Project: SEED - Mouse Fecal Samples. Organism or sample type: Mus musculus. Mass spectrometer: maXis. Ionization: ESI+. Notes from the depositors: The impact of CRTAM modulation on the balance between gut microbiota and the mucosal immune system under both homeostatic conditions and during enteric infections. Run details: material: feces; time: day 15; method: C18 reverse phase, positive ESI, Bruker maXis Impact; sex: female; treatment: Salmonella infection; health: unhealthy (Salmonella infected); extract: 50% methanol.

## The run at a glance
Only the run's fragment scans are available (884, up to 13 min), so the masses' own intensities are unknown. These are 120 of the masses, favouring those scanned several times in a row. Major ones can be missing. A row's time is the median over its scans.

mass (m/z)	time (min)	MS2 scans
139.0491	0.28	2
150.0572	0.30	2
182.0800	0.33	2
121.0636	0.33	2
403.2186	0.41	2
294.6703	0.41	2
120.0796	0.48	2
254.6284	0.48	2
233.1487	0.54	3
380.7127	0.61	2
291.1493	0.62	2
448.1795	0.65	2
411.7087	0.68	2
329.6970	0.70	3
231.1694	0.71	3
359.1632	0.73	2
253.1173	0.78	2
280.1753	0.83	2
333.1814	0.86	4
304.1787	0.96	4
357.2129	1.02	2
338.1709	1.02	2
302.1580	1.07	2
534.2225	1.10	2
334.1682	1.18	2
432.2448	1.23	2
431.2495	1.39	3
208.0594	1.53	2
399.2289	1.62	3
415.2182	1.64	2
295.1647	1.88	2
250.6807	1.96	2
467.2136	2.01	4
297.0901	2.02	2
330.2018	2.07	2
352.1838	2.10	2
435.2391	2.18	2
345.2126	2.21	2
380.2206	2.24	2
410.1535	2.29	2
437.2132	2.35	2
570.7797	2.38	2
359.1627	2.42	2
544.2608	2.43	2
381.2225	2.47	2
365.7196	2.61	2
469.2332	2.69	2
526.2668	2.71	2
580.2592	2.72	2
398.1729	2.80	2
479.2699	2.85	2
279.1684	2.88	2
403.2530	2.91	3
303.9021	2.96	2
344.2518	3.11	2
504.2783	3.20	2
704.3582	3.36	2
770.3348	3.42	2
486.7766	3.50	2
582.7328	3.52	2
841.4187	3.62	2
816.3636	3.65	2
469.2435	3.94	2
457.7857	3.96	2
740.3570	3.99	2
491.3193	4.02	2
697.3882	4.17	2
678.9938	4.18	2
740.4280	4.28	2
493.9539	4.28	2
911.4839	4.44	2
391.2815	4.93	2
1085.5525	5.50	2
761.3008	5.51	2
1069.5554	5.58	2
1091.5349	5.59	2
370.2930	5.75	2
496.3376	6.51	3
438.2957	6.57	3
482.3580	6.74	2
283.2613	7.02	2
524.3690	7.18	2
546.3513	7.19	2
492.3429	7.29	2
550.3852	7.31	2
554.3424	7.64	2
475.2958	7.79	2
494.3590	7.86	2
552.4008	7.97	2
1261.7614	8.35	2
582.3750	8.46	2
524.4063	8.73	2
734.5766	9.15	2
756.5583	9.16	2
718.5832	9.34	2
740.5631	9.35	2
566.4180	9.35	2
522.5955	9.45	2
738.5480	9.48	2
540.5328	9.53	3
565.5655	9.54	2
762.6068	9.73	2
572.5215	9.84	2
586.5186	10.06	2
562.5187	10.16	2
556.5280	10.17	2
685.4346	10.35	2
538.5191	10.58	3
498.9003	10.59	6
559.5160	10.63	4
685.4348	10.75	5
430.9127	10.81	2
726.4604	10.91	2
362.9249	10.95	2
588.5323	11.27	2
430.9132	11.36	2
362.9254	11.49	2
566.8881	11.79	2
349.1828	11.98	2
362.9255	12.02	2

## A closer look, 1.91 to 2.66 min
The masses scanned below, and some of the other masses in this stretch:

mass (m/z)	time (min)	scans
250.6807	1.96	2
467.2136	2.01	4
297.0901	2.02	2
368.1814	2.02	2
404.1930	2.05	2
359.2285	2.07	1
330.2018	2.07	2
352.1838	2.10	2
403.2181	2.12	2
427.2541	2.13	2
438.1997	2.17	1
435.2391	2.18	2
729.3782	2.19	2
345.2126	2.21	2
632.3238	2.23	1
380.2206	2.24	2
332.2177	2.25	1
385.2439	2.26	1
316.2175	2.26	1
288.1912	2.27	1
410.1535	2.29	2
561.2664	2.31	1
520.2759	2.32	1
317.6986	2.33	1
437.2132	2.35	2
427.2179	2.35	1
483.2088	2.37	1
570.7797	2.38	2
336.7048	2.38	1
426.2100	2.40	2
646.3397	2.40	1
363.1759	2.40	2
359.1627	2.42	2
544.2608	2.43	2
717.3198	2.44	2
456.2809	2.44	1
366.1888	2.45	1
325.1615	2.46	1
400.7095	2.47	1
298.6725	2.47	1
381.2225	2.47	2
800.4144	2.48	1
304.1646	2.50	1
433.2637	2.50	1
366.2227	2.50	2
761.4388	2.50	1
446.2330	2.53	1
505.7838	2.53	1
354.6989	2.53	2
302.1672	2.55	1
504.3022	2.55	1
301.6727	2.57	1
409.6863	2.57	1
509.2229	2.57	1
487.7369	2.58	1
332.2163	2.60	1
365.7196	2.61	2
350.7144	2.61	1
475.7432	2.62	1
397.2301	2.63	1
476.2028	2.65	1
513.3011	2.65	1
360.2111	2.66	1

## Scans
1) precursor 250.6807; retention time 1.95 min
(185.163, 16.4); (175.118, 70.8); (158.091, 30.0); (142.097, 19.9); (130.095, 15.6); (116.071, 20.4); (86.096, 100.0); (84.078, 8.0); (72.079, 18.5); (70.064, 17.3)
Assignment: No confident formula. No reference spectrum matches.

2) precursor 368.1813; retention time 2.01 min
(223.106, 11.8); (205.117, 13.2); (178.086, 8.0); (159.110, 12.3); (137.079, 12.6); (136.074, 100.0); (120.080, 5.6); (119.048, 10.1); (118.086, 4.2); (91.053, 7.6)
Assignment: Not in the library, but it fragments like Tyrosyl-Valine (CC(C)C(NC(=O)C(N)Cc1ccc(O)cc1)C(=O)O) offset by +87.0320 = +C3H5NO2. Likely C17H25N3O6, observed as [M+H]+. The scaffold is a hypothesis.
Fragment ions:
- 223.106 C11H15N2O3+
- 205.117 C8H17N2O4+
- 178.086 C10H12NO2+
- 136.074 C8H10NO+
- 119.048 C8H7O+
- 91.053 C7H7+

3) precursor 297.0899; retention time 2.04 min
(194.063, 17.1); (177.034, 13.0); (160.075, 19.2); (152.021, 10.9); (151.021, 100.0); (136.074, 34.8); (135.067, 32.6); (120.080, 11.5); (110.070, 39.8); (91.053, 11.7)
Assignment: Fragments with one fitting formula: 91.053 C7H7+. No confident formula. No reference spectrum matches.

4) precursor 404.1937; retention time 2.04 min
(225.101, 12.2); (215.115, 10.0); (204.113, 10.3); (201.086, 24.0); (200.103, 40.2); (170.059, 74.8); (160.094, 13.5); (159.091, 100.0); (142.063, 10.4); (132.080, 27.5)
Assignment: [M+H]+ of C19H25N5O5; a weak lead is CC(NC(=O)C(CCC(N)=O)NC(=O)C(N)Cc1c[nH]c2ccccc12)C(=O)O or something close to it. Confidence 0.67. Class: Polypeptides.
Fragment ions:
- 225.101 C14H13N2O+
- 215.115 C13H15N2O+
- 201.086 C8H13N2O4+
- 170.059 C11H8NO+
- 159.091 C10H11N2+
- 132.080 C9H10N+

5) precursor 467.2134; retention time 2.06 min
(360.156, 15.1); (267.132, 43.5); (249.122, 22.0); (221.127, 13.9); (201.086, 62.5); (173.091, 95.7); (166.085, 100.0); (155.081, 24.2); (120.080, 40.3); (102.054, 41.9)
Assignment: Likely formula C21H30N4O8 ([M+H]+, ion C21H31N4O8+). Confidence 1.00. Class: Polypeptides.
Fragment ions:
- 267.132 C13H19N2O4+
- 249.122 C13H17N2O3+
- 221.127 C12H17N2O2+
- 201.086 C8H13N2O4+
- 173.091 C7H13N2O3+
- 166.085 C9H12NO2+
- 155.081 C7H11N2O2+
- 102.054 C4H8NO2+
Candidates for C21H30N4O8 [M+H]+, with the chance of each:
- CC(N)C(=O)NC(CCC(=O)O)C(=O)NC(C(=O)NC(Cc1ccccc1)C(=O)O)C(C)O, p=22%
- not listed, p=78%

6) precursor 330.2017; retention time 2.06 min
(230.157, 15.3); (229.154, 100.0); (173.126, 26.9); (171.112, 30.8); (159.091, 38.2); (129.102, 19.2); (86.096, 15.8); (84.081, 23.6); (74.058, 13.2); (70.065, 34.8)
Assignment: Likely formula C15H27N3O5 ([M+H]+, ion C15H28N3O5+). Confidence 0.94. Class: Carboxylic acids and derivatives.
Fragment ions:
- 229.154 C11H21N2O3+
- 173.126 C8H17N2O2+
- 171.112 C8H15N2O2+
- 159.091 C10H11N2+
- 129.102 C6H13N2O+
- 86.096 C5H12N+
- 84.081 C5H10N+
- 74.058 C3H8NO+
- 70.065 C4H8N+
Candidates for C15H27N3O5 [M+H]+, with the chance of each:
- Thr-Pro-Ile, CCC(C)C(NC(=O)C1CCCN1C(=O)C(N)C(C)O)C(=O)O, p=27%
- Thr-Pro-Leu, CC(C)CC(NC(=O)C1CCCN1C(=O)C(N)C(C)O)C(=O)O, p=15%
- not listed, p=58%

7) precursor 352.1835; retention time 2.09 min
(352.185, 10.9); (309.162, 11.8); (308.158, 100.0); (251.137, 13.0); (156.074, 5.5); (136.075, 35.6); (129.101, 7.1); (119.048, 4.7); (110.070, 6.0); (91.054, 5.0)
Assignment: Elutes with scan 6, and together they fit one molecule, C15H27N3O5, as [M+H]+ there and [M+Na]+ here. That would make the ion C15H27N3NaO5+.

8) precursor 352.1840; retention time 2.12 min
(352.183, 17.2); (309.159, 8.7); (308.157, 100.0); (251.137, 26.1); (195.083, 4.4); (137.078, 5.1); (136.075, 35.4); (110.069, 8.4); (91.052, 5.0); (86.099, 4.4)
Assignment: Appears at about the same time as scan 6, and together they fit one molecule, C15H27N3O5, as [M+H]+ there and [M+Na]+ here. So this ion is probably C15H27N3NaO5+.

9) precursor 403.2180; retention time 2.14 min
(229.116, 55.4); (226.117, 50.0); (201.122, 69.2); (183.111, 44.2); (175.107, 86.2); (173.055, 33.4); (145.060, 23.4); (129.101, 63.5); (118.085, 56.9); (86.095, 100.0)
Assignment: Likely formula C17H30N4O7 ([M+H]+, ion C17H31N4O7+). Confidence 1.00. Class: Polypeptides.
Fragment ions:
- 229.116 C10H17N2O4+
- 226.117 C10H16N3O3+
- 201.122 C9H17N2O3+
- 183.111 C9H15N2O2+
- 175.107 C7H15N2O3+
- 173.055 C6H9N2O4+
- 145.060 C5H9N2O3+
- 129.101 C6H13N2O+
- 118.085 C5H12NO2+
- 86.095 C5H12N+
Candidates for C17H30N4O7 [M+H]+, with the chance of each:
- CC(C)CC(N)C(=O)NC(CC(=O)O)C(=O)NCC(=O)NC(C(=O)O)C(C)C (in silico), p=9%
- CCC(C)C(N)C(=O)NC(CC(=O)O)C(=O)NCC(=O)NC(C(=O)O)C(C)C (in silico), p=8%
- not listed, p=83%

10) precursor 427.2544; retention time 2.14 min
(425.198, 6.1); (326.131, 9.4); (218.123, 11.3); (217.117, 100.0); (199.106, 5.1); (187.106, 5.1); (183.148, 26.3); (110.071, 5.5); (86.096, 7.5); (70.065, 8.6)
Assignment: Likely formula C20H34N4O6 ([M+H]+, ion C20H35N4O6+). Confidence 0.95. Class: Polypeptides.
Fragment ions:
- 326.131 C14H20N3O6+
- 217.117 C9H17N2O4+
- 199.106 C9H15N2O3+
- 187.106 C8H15N2O3+
- 183.148 C10H19N2O+
- 86.096 C5H12N+
- 70.065 C4H8N+
Candidates for C20H34N4O6 [M+H]+, with the chance of each:
- CCC(C)C(NC(=O)C1CCCN1)C(=O)N1CCCC1C(=O)NC(C(=O)O)C(C)O (in silico), p=13%
- CC(C)CC(NC(=O)C1CCCN1)C(=O)N1CCCC1C(=O)NC(C(=O)O)C(C)O (in silico), p=6%
- not listed, p=81%

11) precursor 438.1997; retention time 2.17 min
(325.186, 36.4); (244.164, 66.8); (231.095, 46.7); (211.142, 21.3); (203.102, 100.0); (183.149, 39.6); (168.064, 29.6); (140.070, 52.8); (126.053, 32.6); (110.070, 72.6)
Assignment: Fragments with one fitting formula: 168.064 C8H10NO3+, 140.070 C7H10NO2+. No confident formula. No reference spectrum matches.

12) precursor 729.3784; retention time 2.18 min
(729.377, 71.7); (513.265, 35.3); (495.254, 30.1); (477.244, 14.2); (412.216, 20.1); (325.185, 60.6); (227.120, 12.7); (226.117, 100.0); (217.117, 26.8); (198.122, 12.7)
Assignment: No confident formula. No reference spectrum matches.

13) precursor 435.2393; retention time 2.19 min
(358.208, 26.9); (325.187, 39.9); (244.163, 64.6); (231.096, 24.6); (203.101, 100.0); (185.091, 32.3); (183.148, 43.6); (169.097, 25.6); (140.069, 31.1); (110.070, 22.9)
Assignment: Likely magnesium adduct ion: MgC15H38N3O8Na+. Confidence 0.59.

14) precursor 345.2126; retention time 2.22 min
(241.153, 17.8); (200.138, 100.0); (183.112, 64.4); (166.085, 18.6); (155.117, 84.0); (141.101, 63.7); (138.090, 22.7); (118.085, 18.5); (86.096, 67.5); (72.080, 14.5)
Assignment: Likely formula C15H28N4O5 ([M+H]+, ion C15H29N4O5+). Confidence 0.98.
Fragment ions:
- 241.153 C12H21N2O3+
- 200.138 C9H18N3O2+
- 183.112 C9H15N2O2+
- 166.085 C9H12NO2+
- 155.117 C8H15N2O+
- 141.101 C7H13N2O+
- 138.090 C8H12NO+
- 118.085 C5H12NO2+
- 86.096 C5H12N+
- 72.080 C4H10N+
Candidates for C15H28N4O5 [M+H]+, with the chance of each:
- Asn-Leu-Val, CC(C)CC(NC(=O)C(N)CC(N)=O)C(=O)NC(C(=O)O)C(C)C, p=15%
- Asn-Ile-Val, CCC(C)C(NC(=O)C(N)CC(N)=O)C(=O)NC(C(=O)O)C(C)C, p=11%
- not listed, p=74%

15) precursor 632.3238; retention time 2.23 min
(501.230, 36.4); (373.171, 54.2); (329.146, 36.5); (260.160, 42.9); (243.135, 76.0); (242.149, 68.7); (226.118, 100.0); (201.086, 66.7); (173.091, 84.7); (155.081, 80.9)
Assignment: Likely formula C26H45N7O11 ([M+H]+, ion C26H46N7O11+). Confidence 0.94. Class: Carboxylic acids and derivatives.
Fragment ions:
- 373.171 C17H27NO8+•
- 243.135 C16H19O2+
- 173.091 C7H13N2O3+
- 155.081 C7H11N2O2+

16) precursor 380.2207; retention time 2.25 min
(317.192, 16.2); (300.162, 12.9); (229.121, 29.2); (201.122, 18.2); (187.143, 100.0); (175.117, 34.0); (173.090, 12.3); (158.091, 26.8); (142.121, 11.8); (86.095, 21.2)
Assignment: Fragments with one fitting formula: 86.095 C5H12N+. Often a marker: 86.095 (leucine or isoleucine immonium); isomers are possible. No confident formula. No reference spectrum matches.

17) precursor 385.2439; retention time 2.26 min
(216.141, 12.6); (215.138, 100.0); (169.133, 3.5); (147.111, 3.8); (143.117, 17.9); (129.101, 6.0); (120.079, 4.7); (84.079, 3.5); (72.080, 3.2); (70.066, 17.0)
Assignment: Likely formula C18H32N4O5 ([M+H]+, ion C18H33N4O5+). Confidence 0.96. Class: Polypeptides.
Fragment ions:
- 215.138 C10H19N2O3+
- 143.117 C7H15N2O+
- 129.101 C6H13N2O+
- 70.066 C4H8N+
Candidates for C18H32N4O5 [M+H]+, with the chance of each:
- CC(C)CC(NC(=O)CN)C(=O)N1CCCC1C(=O)NC(C(=O)O)C(C)C (in silico), p=9%
- CCC(C)C(NC(=O)CN)C(=O)N1CCCC1C(=O)NC(C(=O)O)C(C)C (in silico), p=8%
- not listed, p=83%

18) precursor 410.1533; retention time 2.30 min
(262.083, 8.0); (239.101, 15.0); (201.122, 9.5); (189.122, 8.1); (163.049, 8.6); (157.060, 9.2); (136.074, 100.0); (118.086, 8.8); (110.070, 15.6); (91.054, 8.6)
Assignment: Fragments with one fitting formula: 118.086 C5H12NO2+, 110.070 C5H8N3+, 91.054 C7H7+. Often a marker: 110.070 (histidine immonium); isomers are possible. Ranked ion formulas (unconfirmed): C18H24N3O8+ 0.40. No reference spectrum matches.

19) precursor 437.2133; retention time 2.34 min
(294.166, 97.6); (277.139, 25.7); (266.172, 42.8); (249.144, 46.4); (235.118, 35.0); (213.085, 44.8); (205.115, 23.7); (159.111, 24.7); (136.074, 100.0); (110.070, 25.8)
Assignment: Fragments with one fitting formula: 110.070 C5H8N3+. Often a marker: 110.070 (histidine immonium); isomers are possible. No confident formula. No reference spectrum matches.

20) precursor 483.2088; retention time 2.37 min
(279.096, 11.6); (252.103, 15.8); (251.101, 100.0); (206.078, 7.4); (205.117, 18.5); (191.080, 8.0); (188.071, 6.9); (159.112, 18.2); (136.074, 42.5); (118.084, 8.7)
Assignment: Likely formula C21H30N4O9 ([M+H]+, ion C21H31N4O9+). Confidence 0.97. Class: Polypeptides.
Fragment ions:
- 279.096 C13H15N2O5+
- 251.101 C12H15N2O4+
- 206.078 C11H12NO3+
- 205.117 C8H17N2O4+
- 191.080 C10H11N2O2+
- 159.112 C7H15N2O2+
- 136.074 C8H10NO+
- 118.084 C5H12NO2+
Candidates for C21H30N4O9 [M+H]+, with the chance of each:
- CC(C)C(NC(=O)C(CO)NC(=O)C(Cc1ccc(O)cc1)NC(=O)C(N)CC(=O)O)C(=O)O (in silico), p=22%
- not listed, p=78%

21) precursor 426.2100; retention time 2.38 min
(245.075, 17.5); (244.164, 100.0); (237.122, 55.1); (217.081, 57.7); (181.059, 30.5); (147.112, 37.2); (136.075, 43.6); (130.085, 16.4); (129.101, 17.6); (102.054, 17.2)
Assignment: Fragments with one fitting formula: 102.054 C4H8NO2+. No confident formula. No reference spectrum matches.

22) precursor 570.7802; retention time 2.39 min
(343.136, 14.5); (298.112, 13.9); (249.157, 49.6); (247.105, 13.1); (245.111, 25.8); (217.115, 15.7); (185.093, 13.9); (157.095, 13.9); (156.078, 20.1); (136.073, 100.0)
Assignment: No confident formula. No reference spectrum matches.

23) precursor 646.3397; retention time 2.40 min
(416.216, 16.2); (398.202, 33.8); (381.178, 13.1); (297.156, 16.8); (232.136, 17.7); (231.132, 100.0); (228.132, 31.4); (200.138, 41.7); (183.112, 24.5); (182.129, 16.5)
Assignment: No confident formula. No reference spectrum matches.

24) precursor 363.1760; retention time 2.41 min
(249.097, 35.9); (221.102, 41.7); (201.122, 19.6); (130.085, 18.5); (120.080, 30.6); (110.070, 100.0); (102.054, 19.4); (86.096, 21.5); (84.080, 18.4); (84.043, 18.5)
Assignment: [M+H]+ of C16H22N6O4; probably Thyrotropin releasing hormone, NC(=O)C1CCCN1C(=O)C(Cc1cnc[nH]1)NC(=O)C1CCC(=O)N1 or a near isomer. Confidence 0.75. Class: Polypeptides.
Fragment ions:
- 249.097 C11H13N4O3+
- 221.102 C10H13N4O2+
- 201.122 C9H17N2O3+
- 130.085 C6H12NO2+
- 110.070 C5H8N3+
- 102.054 C4H8NO2+
- 86.096 C5H12N+
- 84.080 C5H10N+
- 84.043 C4H6NO+

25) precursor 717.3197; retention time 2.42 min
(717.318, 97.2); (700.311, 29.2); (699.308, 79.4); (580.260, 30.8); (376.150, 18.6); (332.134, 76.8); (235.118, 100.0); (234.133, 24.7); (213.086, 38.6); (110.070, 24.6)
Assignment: Neutral losses: H2O to 699.308. No confident formula. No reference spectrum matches.

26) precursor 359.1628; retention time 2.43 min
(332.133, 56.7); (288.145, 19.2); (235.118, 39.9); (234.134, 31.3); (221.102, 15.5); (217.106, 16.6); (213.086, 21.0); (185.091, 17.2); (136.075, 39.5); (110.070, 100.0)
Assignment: No confident formula. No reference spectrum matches.

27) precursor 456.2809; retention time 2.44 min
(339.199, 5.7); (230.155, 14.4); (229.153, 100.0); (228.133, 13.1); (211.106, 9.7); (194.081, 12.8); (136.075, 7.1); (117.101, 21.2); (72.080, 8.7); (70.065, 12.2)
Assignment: Likely formula C21H37N5O6 ([M+H]+, ion C21H38N5O6+). Confidence 0.94.
Fragment ions:
- 339.199 C16H27N4O4+
- 229.153 C11H21N2O3+
- 211.106 C10H15N2O3+
- 194.081 C13H10N2+•
- 136.075 C8H10NO+
- 117.101 C5H13N2O+
- 72.080 C4H10N+
- 70.065 C4H8N+
Candidates for C21H37N5O6 [M+H]+, with the chance of each:
- CC(C)CC(NC(=O)C1CCCN1C(=O)C(CCC(N)=O)NC(=O)C(N)C(C)C)C(=O)O (in silico), p=5%
- CCC(C)C(NC(=O)C1CCCN1C(=O)C(CCC(N)=O)NC(=O)C(N)C(C)C)C(=O)O (in silico), p=5%
- not listed, p=90%

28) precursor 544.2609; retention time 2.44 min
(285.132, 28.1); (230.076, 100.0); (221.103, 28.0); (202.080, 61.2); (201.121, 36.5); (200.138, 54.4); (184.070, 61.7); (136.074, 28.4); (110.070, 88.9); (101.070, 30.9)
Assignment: Fragments with one fitting formula: 101.070 C4H9N2O+. No confident formula. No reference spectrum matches.

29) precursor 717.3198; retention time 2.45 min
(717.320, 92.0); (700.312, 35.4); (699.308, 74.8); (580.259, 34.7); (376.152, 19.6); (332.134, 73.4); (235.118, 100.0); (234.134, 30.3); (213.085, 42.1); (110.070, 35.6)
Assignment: Neutral losses: H2O to 699.308. Fragments with one fitting formula: 110.070 C5H8N3+. Often a marker: 110.070 (histidine immonium); isomers are possible. Ranked ion formulas (unconfirmed): C36H49N2O13+ 0.14; C37H45N6O9+ 0.10. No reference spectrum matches.

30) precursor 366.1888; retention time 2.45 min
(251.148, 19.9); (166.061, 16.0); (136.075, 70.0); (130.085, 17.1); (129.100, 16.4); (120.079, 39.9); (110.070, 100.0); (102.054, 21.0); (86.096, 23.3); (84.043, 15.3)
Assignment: Fragments with one fitting formula: 136.075 C8H10NO+, 130.085 C6H12NO2+, 102.054 C4H8NO2+, 86.096 C5H12N+, 84.043 C4H6NO+. Often a marker: 136.075 (tyrosine immonium), 86.096 (leucine or isoleucine immonium), 84.043 (glutamate or glutamine fragment); isomers are possible. No confident formula. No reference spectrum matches.

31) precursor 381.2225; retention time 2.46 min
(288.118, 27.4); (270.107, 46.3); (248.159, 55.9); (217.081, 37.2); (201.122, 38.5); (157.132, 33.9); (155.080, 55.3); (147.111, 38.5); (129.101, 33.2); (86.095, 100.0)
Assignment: Fragments with one fitting formula: 86.095 C5H12N+. Often a marker: 86.095 (leucine or isoleucine immonium); isomers are possible. No confident formula. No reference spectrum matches.

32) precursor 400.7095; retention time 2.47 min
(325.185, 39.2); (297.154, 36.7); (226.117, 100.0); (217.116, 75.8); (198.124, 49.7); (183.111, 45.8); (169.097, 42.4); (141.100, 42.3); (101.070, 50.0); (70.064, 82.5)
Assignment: Fragments with one fitting formula: 101.070 C4H9N2O+, 70.064 C4H8N+. Often a marker: 70.064 (proline immonium); isomers are possible. No confident formula. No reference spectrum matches.

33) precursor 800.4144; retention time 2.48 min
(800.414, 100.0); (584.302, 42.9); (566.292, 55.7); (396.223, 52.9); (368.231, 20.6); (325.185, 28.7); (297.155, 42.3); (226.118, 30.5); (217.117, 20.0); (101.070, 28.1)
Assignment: Ion formula probably C34H58N9O13+. Confidence 0.69.
Fragment ions:
- 800.414 precursor
- 101.070 C4H9N2O+

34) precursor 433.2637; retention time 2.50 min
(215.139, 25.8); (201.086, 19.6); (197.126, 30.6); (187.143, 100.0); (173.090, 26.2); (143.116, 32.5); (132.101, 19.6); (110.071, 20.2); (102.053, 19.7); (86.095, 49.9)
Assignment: Ion formula probably C19H37N4O7+. Confidence 0.54.
Fragment ions:
- 215.139 C13H17N3+•
- 201.086 C8H13N2O4+
- 197.126 C10H17N2O2+
- 187.143 C9H19N2O2+
- 173.090 C7H13N2O3+
- 143.116 C7H15N2O+
- 132.101 C6H14NO2+
- 110.071 C5H8N3+
- 102.053 C4H8NO2+
- 86.095 C5H12N+

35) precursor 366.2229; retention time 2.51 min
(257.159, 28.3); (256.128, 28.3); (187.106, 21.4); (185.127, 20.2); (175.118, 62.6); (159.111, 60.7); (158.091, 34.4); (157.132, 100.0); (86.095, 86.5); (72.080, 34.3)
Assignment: Fragments with one fitting formula: 86.095 C5H12N+, 72.080 C4H10N+. Often a marker: 86.095 (leucine or isoleucine immonium); isomers are possible. No confident formula. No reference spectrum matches.

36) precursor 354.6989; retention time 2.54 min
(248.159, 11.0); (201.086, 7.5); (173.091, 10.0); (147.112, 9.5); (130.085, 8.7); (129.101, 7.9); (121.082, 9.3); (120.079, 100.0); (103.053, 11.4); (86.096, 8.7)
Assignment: Fragments with one fitting formula: 103.053 C8H7+, 86.096 C5H12N+. No confident formula. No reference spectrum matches.

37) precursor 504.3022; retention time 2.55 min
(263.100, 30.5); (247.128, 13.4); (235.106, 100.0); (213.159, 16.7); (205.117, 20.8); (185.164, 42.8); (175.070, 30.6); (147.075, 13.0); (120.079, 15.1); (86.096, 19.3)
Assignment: Fragments with one fitting formula: 86.096 C5H12N+. Often a marker: 86.096 (leucine or isoleucine immonium); isomers are possible. No confident formula. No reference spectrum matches.

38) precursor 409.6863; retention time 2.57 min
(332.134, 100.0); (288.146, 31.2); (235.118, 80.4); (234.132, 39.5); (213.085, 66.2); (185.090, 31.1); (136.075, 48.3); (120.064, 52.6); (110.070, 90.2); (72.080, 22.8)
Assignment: Fragments with one fitting formula: 136.075 C8H10NO+, 120.064 C4H10NO3+, 72.080 C4H10N+. Often a marker: 136.075 (tyrosine immonium); isomers are possible. No confident formula. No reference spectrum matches.

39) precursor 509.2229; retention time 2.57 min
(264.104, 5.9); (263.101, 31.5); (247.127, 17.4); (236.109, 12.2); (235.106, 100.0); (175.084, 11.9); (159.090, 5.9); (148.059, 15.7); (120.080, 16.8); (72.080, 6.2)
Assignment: The ion is C23H33N4O9+. Confidence 1.00. Class: Polypeptides.
Fragment ions:
- 263.101 C13H15N2O4+
- 247.127 C10H19N2O5+
- 235.106 C12H15N2O3+
- 175.084 C10H11N2O+
- 159.090 C10H11N2+
- 148.059 C5H10NO4+
- 72.080 C4H10N+

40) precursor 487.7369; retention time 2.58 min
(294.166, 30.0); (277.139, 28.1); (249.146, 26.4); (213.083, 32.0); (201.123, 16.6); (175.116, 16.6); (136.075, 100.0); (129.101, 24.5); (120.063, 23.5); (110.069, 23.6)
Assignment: Fragments with one fitting formula: 129.101 C6H13N2O+. No confident formula. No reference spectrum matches.

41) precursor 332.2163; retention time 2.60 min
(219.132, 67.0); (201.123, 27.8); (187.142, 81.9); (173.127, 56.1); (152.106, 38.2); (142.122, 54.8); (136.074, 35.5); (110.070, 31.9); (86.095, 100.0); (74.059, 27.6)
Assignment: Likely formula C15H29N3O5 ([M+H]+, ion C15H30N3O5+). Confidence 0.94.
Fragment ions:
- 219.132 C9H19N2O4+
- 201.123 C9H17N2O3+
- 187.142 C9H19N2O2+
- 173.127 C8H17N2O2+
- 152.106 C9H14NO+
- 142.122 C8H16NO+
- 136.074 C8H10NO+
- 110.070 C5H8N3+
- 86.095 C5H12N+
- 74.059 C3H8NO+
Candidates for C15H29N3O5 [M+H]+, with the chance of each:
- Leu-Thr-Val, CC(C)CC(N)C(=O)NC(C(=O)NC(C(=O)O)C(C)C)C(C)O, p=7%
- Ile-Thr-Val, CCC(C)C(N)C(=O)NC(C(=O)NC(C(=O)O)C(C)C)C(C)O, p=5%
- not listed, p=88%

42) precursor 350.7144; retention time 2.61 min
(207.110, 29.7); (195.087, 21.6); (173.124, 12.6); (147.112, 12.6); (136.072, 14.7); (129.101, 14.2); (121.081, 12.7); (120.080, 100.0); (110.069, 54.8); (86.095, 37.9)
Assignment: Fragments with one fitting formula: 86.095 C5H12N+. Often a marker: 86.095 (leucine or isoleucine immonium); isomers are possible. No confident formula. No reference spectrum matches.

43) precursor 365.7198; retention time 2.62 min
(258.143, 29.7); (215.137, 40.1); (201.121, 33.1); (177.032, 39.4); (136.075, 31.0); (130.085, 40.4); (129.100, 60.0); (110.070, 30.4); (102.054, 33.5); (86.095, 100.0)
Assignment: Fragments with one fitting formula: 136.075 C8H10NO+, 110.070 C5H8N3+, 102.054 C4H8NO2+, 86.095 C5H12N+. Often a marker: 136.075 (tyrosine immonium), 110.070 (histidine immonium), 86.095 (leucine or isoleucine immonium); isomers are possible. No confident formula. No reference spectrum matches.

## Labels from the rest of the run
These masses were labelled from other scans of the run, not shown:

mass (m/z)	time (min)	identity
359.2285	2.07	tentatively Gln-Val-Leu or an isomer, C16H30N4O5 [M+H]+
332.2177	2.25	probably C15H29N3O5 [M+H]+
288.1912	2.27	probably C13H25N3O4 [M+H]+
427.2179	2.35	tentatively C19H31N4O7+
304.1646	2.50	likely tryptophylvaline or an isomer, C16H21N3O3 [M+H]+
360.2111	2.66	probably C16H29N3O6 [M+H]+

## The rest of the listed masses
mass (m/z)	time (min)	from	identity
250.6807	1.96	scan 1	unassigned
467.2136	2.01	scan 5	probably C21H30N4O8 [M+H]+
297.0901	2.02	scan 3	unassigned
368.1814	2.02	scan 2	probably C17H25N3O6 [M+H]+
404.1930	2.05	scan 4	tentatively CC(NC(=O)C(CCC(N)=O)NC(=O)C(N)Cc1c[nH]c2ccccc12)C(=O)O or an isomer, C19H25N5O5 [M+H]+
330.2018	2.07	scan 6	probably C15H27N3O5 [M+H]+
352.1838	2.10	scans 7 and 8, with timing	probably [M+Na]+ of the molecule that gives 330.2018 (C15H27N3O5)
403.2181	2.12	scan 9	probably C17H30N4O7 [M+H]+
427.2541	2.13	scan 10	probably C20H34N4O6 [M+H]+
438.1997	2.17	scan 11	unassigned
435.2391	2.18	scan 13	probably a magnesium adduct ion
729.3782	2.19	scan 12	unassigned
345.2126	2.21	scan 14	probably C15H28N4O5 [M+H]+
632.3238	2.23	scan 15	probably C26H45N7O11 [M+H]+
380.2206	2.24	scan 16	unassigned
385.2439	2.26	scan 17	probably C18H32N4O5 [M+H]+
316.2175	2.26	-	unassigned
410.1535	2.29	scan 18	unassigned
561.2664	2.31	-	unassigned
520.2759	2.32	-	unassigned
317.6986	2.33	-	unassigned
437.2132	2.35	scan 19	unassigned
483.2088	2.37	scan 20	probably C21H30N4O9 [M+H]+
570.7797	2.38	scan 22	unassigned
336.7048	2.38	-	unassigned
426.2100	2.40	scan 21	unassigned
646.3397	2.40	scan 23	unassigned
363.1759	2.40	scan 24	likely Thyrotropin releasing hormone or an isomer, C16H22N6O4 [M+H]+
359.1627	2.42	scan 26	unassigned
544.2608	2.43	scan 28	unassigned
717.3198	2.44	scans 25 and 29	unassigned
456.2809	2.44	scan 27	probably C21H37N5O6 [M+H]+
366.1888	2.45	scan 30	unassigned
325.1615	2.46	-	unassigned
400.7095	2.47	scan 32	unassigned
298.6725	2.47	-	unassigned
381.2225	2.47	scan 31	unassigned
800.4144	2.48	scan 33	tentatively C34H58N9O13+
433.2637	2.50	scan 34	tentatively C19H37N4O7+
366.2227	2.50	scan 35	unassigned
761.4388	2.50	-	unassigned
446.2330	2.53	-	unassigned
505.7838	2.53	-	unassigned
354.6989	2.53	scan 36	unassigned
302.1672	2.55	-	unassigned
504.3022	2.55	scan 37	unassigned
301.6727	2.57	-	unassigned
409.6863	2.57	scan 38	unassigned
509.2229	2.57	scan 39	C23H33N4O9+
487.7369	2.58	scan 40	unassigned
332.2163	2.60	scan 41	probably C15H29N3O5 [M+H]+
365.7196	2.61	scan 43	unassigned
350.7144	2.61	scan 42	unassigned
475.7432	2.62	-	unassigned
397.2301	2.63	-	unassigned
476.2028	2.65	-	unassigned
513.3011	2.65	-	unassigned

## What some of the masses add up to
- At 2.07 min, 2 masses probably come from one molecule, C15H27N3O5: 330.2018 [M+H]+ and 352.1838 [M+Na]+.